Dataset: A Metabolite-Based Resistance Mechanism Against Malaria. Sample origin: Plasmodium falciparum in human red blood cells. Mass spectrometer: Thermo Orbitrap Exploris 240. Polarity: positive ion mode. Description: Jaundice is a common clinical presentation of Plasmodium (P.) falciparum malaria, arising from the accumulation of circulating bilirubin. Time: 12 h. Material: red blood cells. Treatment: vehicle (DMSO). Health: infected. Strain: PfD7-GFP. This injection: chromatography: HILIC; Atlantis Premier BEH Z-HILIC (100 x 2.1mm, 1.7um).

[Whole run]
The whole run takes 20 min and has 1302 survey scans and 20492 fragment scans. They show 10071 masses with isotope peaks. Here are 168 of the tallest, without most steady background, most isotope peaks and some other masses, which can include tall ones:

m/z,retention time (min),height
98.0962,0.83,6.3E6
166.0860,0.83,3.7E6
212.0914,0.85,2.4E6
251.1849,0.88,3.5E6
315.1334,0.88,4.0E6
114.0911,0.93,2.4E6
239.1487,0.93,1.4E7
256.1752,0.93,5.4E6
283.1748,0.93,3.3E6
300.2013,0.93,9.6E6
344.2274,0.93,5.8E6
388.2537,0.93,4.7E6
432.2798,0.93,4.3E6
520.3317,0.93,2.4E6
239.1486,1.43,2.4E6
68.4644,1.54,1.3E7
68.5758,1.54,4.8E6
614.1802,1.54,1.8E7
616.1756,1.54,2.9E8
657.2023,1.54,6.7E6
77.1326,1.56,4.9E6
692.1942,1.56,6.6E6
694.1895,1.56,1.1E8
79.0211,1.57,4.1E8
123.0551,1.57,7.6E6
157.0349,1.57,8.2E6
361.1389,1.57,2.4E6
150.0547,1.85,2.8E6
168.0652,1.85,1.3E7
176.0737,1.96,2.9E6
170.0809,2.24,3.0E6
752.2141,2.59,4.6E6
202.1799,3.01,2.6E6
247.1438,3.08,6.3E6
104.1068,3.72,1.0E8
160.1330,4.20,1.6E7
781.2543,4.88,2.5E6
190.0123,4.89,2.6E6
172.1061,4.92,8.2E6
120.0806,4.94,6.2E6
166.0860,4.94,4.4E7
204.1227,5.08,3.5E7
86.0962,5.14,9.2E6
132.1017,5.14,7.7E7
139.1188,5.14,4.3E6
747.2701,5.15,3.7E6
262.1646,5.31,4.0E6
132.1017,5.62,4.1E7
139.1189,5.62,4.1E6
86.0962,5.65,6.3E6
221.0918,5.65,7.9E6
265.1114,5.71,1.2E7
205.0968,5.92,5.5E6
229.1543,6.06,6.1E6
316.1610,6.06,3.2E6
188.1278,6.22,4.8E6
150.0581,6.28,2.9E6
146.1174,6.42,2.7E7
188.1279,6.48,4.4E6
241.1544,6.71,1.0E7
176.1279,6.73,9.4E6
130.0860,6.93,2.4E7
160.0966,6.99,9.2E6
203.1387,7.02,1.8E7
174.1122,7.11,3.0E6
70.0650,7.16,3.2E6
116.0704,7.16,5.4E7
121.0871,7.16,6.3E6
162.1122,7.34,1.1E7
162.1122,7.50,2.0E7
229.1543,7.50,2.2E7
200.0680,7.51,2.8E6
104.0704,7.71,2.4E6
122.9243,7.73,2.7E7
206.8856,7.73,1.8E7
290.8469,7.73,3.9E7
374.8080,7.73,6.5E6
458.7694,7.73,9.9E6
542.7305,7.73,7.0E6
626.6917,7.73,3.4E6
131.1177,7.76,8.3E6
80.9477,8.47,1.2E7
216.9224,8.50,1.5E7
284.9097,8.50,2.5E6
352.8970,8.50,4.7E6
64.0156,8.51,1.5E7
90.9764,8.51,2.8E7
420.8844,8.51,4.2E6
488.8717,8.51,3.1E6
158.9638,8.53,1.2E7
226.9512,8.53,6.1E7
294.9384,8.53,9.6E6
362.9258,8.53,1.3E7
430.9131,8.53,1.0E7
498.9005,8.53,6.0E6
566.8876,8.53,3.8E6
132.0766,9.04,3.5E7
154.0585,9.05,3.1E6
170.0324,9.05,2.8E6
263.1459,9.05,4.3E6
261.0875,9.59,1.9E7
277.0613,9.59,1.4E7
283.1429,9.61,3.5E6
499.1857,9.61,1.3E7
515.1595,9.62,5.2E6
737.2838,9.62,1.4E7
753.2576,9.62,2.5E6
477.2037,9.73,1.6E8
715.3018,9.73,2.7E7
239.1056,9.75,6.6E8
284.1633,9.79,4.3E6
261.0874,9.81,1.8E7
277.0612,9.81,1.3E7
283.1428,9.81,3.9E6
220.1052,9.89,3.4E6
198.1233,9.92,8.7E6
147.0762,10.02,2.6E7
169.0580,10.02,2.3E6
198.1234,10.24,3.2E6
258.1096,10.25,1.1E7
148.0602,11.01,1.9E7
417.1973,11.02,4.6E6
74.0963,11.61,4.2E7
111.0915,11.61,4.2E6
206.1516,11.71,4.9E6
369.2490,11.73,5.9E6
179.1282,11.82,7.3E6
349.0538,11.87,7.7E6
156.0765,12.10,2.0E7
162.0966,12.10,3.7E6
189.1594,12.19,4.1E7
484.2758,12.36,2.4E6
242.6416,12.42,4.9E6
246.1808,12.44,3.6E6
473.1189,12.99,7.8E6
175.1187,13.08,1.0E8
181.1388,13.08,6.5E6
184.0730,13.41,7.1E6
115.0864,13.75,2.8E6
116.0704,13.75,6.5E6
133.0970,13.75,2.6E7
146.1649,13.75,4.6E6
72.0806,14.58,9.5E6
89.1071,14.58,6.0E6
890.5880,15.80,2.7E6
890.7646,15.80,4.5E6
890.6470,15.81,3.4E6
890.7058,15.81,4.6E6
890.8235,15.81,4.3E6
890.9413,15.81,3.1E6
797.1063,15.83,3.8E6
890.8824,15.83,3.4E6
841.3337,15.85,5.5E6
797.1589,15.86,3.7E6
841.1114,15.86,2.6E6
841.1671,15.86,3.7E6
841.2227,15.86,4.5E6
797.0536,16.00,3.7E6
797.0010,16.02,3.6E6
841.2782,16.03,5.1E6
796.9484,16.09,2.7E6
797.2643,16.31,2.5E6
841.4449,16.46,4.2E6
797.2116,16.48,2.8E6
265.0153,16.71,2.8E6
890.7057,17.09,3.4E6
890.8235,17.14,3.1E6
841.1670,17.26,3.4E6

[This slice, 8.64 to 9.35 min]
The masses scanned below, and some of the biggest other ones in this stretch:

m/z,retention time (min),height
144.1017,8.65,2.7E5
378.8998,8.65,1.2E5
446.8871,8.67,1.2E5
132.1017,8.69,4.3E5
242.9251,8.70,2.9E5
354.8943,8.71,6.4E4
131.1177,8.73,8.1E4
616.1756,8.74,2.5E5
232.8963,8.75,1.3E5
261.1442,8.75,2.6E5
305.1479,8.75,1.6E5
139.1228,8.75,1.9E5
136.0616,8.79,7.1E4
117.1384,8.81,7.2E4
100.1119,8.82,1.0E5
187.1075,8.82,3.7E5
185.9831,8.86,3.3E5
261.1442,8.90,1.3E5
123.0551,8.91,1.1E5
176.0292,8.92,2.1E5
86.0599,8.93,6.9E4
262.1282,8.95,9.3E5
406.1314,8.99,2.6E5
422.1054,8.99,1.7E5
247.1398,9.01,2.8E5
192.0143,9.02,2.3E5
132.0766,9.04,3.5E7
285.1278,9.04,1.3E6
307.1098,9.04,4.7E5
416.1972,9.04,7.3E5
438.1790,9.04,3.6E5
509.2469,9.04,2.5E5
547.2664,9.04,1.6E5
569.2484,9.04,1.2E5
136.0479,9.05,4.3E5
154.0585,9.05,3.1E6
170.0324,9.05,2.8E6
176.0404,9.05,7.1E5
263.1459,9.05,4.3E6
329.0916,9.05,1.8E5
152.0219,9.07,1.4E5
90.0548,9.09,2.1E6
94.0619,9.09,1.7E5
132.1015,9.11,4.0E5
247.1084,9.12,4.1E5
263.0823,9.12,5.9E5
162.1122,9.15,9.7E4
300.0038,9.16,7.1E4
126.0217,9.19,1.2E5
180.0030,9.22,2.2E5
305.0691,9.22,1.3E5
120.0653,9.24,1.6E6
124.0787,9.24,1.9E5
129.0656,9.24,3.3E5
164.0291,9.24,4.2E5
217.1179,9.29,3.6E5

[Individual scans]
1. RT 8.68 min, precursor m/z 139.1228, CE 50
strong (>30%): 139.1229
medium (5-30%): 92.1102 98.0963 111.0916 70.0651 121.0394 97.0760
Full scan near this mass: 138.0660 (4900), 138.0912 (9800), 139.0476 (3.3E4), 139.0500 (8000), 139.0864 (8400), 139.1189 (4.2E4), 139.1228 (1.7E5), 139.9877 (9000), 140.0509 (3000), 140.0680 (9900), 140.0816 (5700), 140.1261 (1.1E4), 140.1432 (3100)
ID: The ion is C8H15N2+.
Peak assignments:
- m/z 139.1229 C8H15N2+ precursor
- m/z 111.0916 C6H11N2+
- m/z 98.0963 C6H12N+
- m/z 97.0760 C5H9N2+
- m/z 70.0651 C4H8N+

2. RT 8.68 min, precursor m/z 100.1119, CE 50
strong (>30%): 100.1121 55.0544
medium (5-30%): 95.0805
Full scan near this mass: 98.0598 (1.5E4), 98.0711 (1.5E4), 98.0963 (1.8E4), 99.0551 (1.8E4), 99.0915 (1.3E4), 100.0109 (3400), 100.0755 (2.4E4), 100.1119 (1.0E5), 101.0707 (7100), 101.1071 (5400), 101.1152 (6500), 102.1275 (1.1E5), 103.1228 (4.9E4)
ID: The ion is C6H14N+. A better scan would help confirm this.
Peak assignments:
- m/z 100.1121 C6H14N+ precursor
- m/z 55.0544 C4H7+

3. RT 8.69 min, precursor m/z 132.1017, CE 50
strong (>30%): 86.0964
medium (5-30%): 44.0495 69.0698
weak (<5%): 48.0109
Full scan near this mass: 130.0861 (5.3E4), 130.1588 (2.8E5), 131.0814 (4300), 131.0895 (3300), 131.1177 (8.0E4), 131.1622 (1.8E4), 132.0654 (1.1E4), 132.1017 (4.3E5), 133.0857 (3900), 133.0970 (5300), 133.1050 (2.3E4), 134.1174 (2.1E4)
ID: Likely Leucine, CC(C)CC(N)C(=O)O or a close isomer (C6H13NO2, [M+H]+). Likely class: Carboxylic acids and derivatives.
Peak assignments:
- m/z 86.0964 C5H12N+
- m/z 69.0698 C5H9+
- m/z 44.0495 C2H6N+

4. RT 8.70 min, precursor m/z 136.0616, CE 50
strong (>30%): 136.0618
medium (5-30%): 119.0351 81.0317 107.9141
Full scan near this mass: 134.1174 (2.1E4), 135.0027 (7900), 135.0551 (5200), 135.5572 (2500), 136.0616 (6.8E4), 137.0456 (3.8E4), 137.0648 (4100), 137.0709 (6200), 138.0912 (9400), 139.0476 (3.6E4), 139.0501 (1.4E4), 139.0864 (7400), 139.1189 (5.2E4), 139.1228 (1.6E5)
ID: The ion is C5H6N5+.
Peak assignments:
- m/z 136.0618 C5H6N5+ precursor
- m/z 119.0351 C5H3N4+
- m/z 81.0317 C3H3N3+•

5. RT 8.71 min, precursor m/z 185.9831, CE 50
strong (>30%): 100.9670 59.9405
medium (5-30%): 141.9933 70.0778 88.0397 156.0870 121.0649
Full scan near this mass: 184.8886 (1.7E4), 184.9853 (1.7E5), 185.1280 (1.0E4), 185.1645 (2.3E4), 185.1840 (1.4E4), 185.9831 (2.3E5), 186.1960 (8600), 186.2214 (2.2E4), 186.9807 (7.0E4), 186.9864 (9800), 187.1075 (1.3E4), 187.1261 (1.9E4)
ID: Reads as inorganic or metal-containing ion.

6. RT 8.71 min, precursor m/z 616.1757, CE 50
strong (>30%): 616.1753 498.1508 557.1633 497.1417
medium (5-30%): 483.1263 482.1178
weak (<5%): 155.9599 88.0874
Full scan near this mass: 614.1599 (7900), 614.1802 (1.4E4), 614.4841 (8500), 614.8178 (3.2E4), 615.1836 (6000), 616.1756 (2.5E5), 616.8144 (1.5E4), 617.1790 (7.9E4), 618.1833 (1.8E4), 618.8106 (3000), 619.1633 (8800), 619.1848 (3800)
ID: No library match. Ranked ion formulas (unconfirmed): C28H30N3O13+, score 0.08.

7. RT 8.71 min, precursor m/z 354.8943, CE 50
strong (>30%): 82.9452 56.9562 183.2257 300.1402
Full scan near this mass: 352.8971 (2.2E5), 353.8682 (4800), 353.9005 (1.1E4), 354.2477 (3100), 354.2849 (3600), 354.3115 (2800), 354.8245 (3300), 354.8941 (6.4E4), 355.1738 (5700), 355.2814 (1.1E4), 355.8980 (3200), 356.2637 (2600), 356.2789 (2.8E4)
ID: Reads as inorganic or metal-containing ion. A better scan would help confirm this.

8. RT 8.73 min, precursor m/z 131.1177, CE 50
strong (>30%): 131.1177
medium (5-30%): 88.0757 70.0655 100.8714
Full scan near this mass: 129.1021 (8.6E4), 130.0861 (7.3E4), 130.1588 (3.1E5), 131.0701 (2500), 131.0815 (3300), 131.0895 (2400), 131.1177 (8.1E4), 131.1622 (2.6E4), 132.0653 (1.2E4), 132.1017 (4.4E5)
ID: Ion C6H15N2O+, likely [M+H]+ of C6H14N2O; structure open.
Peak assignments:
- m/z 131.1177 C6H15N2O+ precursor
- m/z 88.0757 C4H10NO+
- m/z 70.0655 C4H8N+
Structure candidates for C6H14N2O [M+H]+, most likely first:
- 1-Piperazineethanol, OCCN1CCNCC1 0.10
- not listed 0.90

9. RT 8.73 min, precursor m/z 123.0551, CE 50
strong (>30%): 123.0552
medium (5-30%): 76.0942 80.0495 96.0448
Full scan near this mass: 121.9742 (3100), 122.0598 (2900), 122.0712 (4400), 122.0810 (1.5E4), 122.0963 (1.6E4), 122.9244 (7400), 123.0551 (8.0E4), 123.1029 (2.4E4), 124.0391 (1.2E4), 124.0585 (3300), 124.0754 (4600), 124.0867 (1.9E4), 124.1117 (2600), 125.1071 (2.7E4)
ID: Ion C6H7N2O+, likely [M+H]+ of C6H6N2O; structure open.
Peak assignments:
- m/z 123.0552 C6H7N2O+ precursor
- m/z 96.0448 C5H6NO+
- m/z 80.0495 C5H6N+
Structure candidates for C6H6N2O [M+H]+, most likely first:
- Nicotinamide, NC(=O)c1cccnc1 0.49
- Isonicotinamide, NC(=O)c1ccncc1 0.16
- 4H-pyrrolo[1,2-e][1,2,5]oxadiazine, C1=NOc2cccn2C1 0.05
- not listed 0.30

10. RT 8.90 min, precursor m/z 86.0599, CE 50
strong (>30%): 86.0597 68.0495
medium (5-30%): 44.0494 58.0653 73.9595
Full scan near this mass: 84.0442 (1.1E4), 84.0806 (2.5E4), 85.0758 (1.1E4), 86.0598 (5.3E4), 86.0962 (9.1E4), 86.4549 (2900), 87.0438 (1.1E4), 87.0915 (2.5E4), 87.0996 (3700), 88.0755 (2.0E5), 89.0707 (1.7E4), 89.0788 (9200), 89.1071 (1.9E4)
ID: The ion is C4H8NO+. May be an in-source fragment.
Peak assignments:
- m/z 86.0597 C4H8NO+ precursor
- m/z 68.0495 C4H6N+
- m/z 58.0653 C3H8N+
- m/z 44.0494 C2H6N+

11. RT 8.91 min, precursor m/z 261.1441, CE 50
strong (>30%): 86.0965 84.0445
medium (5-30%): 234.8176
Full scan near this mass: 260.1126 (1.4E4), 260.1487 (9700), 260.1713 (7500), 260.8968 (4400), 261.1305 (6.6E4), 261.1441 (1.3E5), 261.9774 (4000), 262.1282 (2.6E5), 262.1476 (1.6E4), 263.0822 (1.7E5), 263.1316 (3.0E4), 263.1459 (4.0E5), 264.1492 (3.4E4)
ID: The ion is C11H21N2O5+. Likely class: Carboxylic acids and derivatives.
Peak assignments:
- m/z 86.0965 C5H12N+
- m/z 84.0445 C4H6NO+
Structure candidates for C11H20N2O5 [M+H]+, most likely first:
- 2-[[(4S)-4-amino-4-carboxybutanoyl]amino]hexanoic acid, CCCCC(NC(=O)CCC(N)C(=O)O)C(=O)O 0.28
- gamma-Glu-Ile, CCC(C)C(NC(=O)CCC(N)C(=O)O)C(=O)O 0.11
- Glu-Leu, CC(C)CC(NC(=O)C(N)CCC(=O)O)C(=O)O 0.08
- 2-[[(2S)-2-aminohexanoyl]amino]pentanedioic acid, CCCCC(N)C(=O)NC(CCC(=O)O)C(=O)O 0.04
- not listed 0.49

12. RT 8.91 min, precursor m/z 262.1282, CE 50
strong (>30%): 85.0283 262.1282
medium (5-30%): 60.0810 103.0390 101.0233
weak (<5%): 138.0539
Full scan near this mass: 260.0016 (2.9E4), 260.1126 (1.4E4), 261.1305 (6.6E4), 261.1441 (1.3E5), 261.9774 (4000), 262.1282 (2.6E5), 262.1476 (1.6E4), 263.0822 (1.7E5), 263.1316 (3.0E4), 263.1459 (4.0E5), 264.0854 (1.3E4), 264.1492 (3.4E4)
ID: acylcarnitine; CAR 4:1;O2; C11H19NO6; [M+H]+.
Peak assignments:
- m/z 262.1282 C11H20NO6+ precursor
- m/z 138.0539 C7H8NO2+
- m/z 103.0390 C4H7O3+
- m/z 101.0233 C4H5O3+
- m/z 85.0283 C4H5O2+
- m/z 60.0810 C3H10N+

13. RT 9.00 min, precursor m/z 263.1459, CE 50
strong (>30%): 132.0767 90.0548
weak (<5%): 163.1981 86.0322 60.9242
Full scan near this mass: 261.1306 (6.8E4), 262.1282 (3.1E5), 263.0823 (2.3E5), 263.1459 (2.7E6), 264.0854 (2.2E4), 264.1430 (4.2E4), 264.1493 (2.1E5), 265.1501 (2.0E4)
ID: The ion is C8H19N6O4+. Likely class: Carboxylic acids and derivatives.
Peak assignments:
- m/z 132.0767 C4H10N3O2+
- m/z 90.0548 C3H8NO2+

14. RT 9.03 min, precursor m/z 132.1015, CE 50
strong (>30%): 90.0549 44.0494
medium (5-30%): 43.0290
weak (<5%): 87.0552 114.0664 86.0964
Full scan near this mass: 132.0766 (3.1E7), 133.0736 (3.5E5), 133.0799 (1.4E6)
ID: Ion C6H14NO2+, likely [M+H]+ of C6H13NO2; structure open. Likely class: Carboxylic acids and derivatives.
Peak assignments:
- m/z 90.0549 C3H8NO2+
- m/z 44.0494 C2H6N+
Structure candidates for C6H13NO2 [M+H]+, most likely first:
- 2-(propan-2-ylamino)propanoic acid, CC(C)NC(C)C(=O)O 0.18
- Leucine, CC(C)CC(N)C(=O)O 0.04
- not listed 0.78

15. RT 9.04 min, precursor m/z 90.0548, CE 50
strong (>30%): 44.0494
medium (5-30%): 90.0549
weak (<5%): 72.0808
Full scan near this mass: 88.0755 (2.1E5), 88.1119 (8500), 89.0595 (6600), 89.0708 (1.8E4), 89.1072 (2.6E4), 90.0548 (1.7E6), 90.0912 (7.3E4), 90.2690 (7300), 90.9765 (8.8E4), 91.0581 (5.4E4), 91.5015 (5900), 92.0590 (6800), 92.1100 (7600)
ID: Comes out with scan 13, whose fragments include this mass, so it may be a piece broken off in the ion source. Without that clue: The ion is C3H8NO2+. Likely class: Carboxylic acids and derivatives. May be an in-source fragment.
Peak assignments:
- m/z 90.0549 C3H8NO2+ precursor
- m/z 44.0494 C2H6N+

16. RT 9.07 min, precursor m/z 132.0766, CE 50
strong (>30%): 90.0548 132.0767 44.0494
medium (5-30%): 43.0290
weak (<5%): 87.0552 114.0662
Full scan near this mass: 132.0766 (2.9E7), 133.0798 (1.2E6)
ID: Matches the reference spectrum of Creatine. Formula C4H9N3O2, ion [M+H]+, structure CN(CC(=O)O)C(=N)N. Class: Organic acids and derivatives > Carboxylic acids and derivatives.
Peak assignments:
- m/z 132.0767 C4H10N3O2+ precursor
- m/z 114.0662 C4H8N3O+
- m/z 90.0548 C3H8NO2+
- m/z 87.0552 C3H7N2O+
- m/z 44.0494 C2H6N+

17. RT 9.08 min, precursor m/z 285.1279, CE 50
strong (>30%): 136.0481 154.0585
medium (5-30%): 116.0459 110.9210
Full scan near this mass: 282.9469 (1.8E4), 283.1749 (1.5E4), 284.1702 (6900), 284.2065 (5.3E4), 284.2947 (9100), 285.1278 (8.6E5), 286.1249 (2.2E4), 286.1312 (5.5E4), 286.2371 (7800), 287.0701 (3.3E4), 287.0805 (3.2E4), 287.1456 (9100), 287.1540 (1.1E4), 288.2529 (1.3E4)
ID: Comes out with scan 16, and the two masses fit one molecule, C4H9N3O2, as [M+H]+ there and [2M+Na]+ here. Tentatively Creatine, CN(CC(=O)O)C(=N)N (C4H9N3O2, [2M+Na]+). Likely class: Carboxylic acids and derivatives. This ion alone may not settle the call.
Peak assignments:
- m/z 154.0585 C4H9N3NaO2+
- m/z 136.0481 C4H7N3NaO+
- m/z 116.0459 C3H6N3O2+

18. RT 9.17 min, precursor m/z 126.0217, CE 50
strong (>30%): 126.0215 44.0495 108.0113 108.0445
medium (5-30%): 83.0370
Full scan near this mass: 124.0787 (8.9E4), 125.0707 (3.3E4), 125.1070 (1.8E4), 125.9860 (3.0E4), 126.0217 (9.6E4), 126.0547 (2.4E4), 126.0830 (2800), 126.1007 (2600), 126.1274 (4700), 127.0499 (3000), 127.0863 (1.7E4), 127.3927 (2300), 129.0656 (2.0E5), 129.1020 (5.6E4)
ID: [M+H]+ of C2H7NO3S: Taurine, NCCS(=O)(=O)O. Likely class: Organic sulfonic acids and derivatives.
Peak assignments:
- m/z 126.0215 C2H8NO3S+ precursor
- m/z 108.0113 C2H6NO2S+
- m/z 44.0495 C2H6N+
Structure candidates for C2H7NO3S [M+H]+, most likely first:
- Taurine, NCCS(=O)(=O)O 0.96
- not listed 0.04

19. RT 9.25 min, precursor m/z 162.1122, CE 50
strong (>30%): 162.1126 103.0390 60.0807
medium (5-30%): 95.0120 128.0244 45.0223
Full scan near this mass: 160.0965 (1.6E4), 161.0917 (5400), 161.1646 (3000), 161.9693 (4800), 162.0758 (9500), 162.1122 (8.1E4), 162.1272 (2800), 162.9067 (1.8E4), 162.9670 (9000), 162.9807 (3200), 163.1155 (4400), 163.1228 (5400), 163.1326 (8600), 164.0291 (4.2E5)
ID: The ion is C7H16NO3+.
Peak assignments:
- m/z 162.1126 C7H16NO3+ precursor
- m/z 103.0390 C4H7O3+
- m/z 60.0807 C3H10N+

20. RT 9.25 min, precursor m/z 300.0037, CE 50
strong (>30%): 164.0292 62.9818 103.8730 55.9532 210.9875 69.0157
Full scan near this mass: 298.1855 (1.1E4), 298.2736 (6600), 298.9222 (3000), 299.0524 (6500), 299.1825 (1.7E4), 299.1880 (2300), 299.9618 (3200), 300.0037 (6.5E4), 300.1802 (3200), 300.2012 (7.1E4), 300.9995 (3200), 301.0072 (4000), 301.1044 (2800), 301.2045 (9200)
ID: Reads as inorganic or metal-containing ion. The spectrum may be mixed.

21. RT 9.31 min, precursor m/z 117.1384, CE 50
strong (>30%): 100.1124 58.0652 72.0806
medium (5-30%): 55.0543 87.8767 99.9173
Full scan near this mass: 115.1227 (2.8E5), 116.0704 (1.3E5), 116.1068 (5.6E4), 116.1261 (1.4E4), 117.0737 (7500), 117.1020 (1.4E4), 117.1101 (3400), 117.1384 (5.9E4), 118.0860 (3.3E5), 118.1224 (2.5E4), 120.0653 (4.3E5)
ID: Ion C6H17N2+, likely [M+H]+ of C6H16N2; structure open. Likely class: Organonitrogen compounds.
Peak assignments:
- m/z 100.1124 C6H14N+
- m/z 72.0806 C4H10N+
- m/z 58.0652 C3H8N+
- m/z 55.0543 C4H7+

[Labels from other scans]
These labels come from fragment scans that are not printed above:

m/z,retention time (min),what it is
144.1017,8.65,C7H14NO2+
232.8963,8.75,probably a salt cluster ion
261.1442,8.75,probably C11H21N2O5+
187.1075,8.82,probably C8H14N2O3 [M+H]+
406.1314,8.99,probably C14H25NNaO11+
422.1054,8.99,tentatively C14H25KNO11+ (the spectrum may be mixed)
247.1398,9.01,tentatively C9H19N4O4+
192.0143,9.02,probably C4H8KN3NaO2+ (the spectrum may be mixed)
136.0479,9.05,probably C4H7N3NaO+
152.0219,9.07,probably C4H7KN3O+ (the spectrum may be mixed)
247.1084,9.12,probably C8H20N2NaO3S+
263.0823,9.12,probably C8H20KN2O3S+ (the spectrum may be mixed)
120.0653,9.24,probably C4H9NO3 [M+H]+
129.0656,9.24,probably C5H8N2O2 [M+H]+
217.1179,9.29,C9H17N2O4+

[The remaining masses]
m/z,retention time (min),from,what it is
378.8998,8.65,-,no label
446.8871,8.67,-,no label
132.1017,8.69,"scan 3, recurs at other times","likely Leucine or an isomer, C6H13NO2 [M+H]+ (perhaps background, or a peak's tail)"
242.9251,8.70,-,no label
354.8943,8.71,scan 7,probably an inorganic or metal-containing ion
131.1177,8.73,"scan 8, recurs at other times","probably C6H14N2O [M+H]+ (perhaps background, or a peak's tail)"
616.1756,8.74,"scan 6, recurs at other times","no label (perhaps background, or a peak's tail)"
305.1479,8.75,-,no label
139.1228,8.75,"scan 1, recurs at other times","C8H15N2+ (perhaps background, or a peak's tail)"
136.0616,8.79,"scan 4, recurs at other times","C5H6N5+ (perhaps background, or a peak's tail)"
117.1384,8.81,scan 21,probably C6H16N2 [M+H]+
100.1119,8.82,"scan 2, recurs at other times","probably C6H14N+ (perhaps background, or a peak's tail)"
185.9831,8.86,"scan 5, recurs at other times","probably an inorganic or metal-containing ion (perhaps background, or a peak's tail)"
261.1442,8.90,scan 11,C11H21N2O5+
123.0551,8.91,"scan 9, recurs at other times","probably C6H6N2O [M+H]+ (perhaps background, or a peak's tail)"
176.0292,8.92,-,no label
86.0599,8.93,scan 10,C4H8NO+
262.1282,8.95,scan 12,"CAR 4:1;O2, C11H19NO6 [M+H]+"
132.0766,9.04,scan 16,"putatively Creatine, C4H9N3O2 [M+H]+"
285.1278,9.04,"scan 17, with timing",probably [2M+Na]+ of the molecule that gives 132.0766 (putatively Creatine)
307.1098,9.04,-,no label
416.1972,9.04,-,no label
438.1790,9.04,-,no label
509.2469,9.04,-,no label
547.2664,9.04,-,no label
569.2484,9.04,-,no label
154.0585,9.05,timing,probably [M+Na]+ of the molecule that gives 132.0766 (putatively Creatine)
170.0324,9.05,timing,probably [M+K]+ of the molecule that gives 132.0766 (putatively Creatine)
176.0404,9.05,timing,probably [M+2Na-H]+ of the molecule that gives 132.0766 (putatively Creatine)
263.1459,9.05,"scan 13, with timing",probably [2M+H]+ of the molecule that gives 132.0766 (putatively Creatine)
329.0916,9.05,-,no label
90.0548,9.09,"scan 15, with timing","C3H8NO2+, probably an in-source fragment of the molecule that gives 132.0766 (putatively Creatine)"
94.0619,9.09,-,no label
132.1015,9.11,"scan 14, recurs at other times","probably C6H13NO2 [M+H]+ (perhaps background, or a peak's tail)"
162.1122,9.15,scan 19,C7H16NO3+
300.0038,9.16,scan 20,probably an inorganic or metal-containing ion
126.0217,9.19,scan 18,"Taurine, C2H7NO3S [M+H]+"
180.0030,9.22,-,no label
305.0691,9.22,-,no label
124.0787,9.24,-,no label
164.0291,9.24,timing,probably [M+2Na-H]+ of the molecule that gives 120.0653 (C4H9NO3)

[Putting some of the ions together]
- At 9.04 min, 7 masses probably come from one molecule, putatively Creatine (C4H9N3O2): 132.0766 [M+H]+, 154.0585 [M+Na]+, 170.0324 [M+K]+, 176.0404 [M+2Na-H]+, 263.1459 [2M+H]+, 285.1278 [2M+Na]+ and 90.0548 fragment.
- At 9.24 min, 2 masses probably come from one molecule, C4H9NO3: 120.0653 [M+H]+ and 164.0291 [M+2Na-H]+.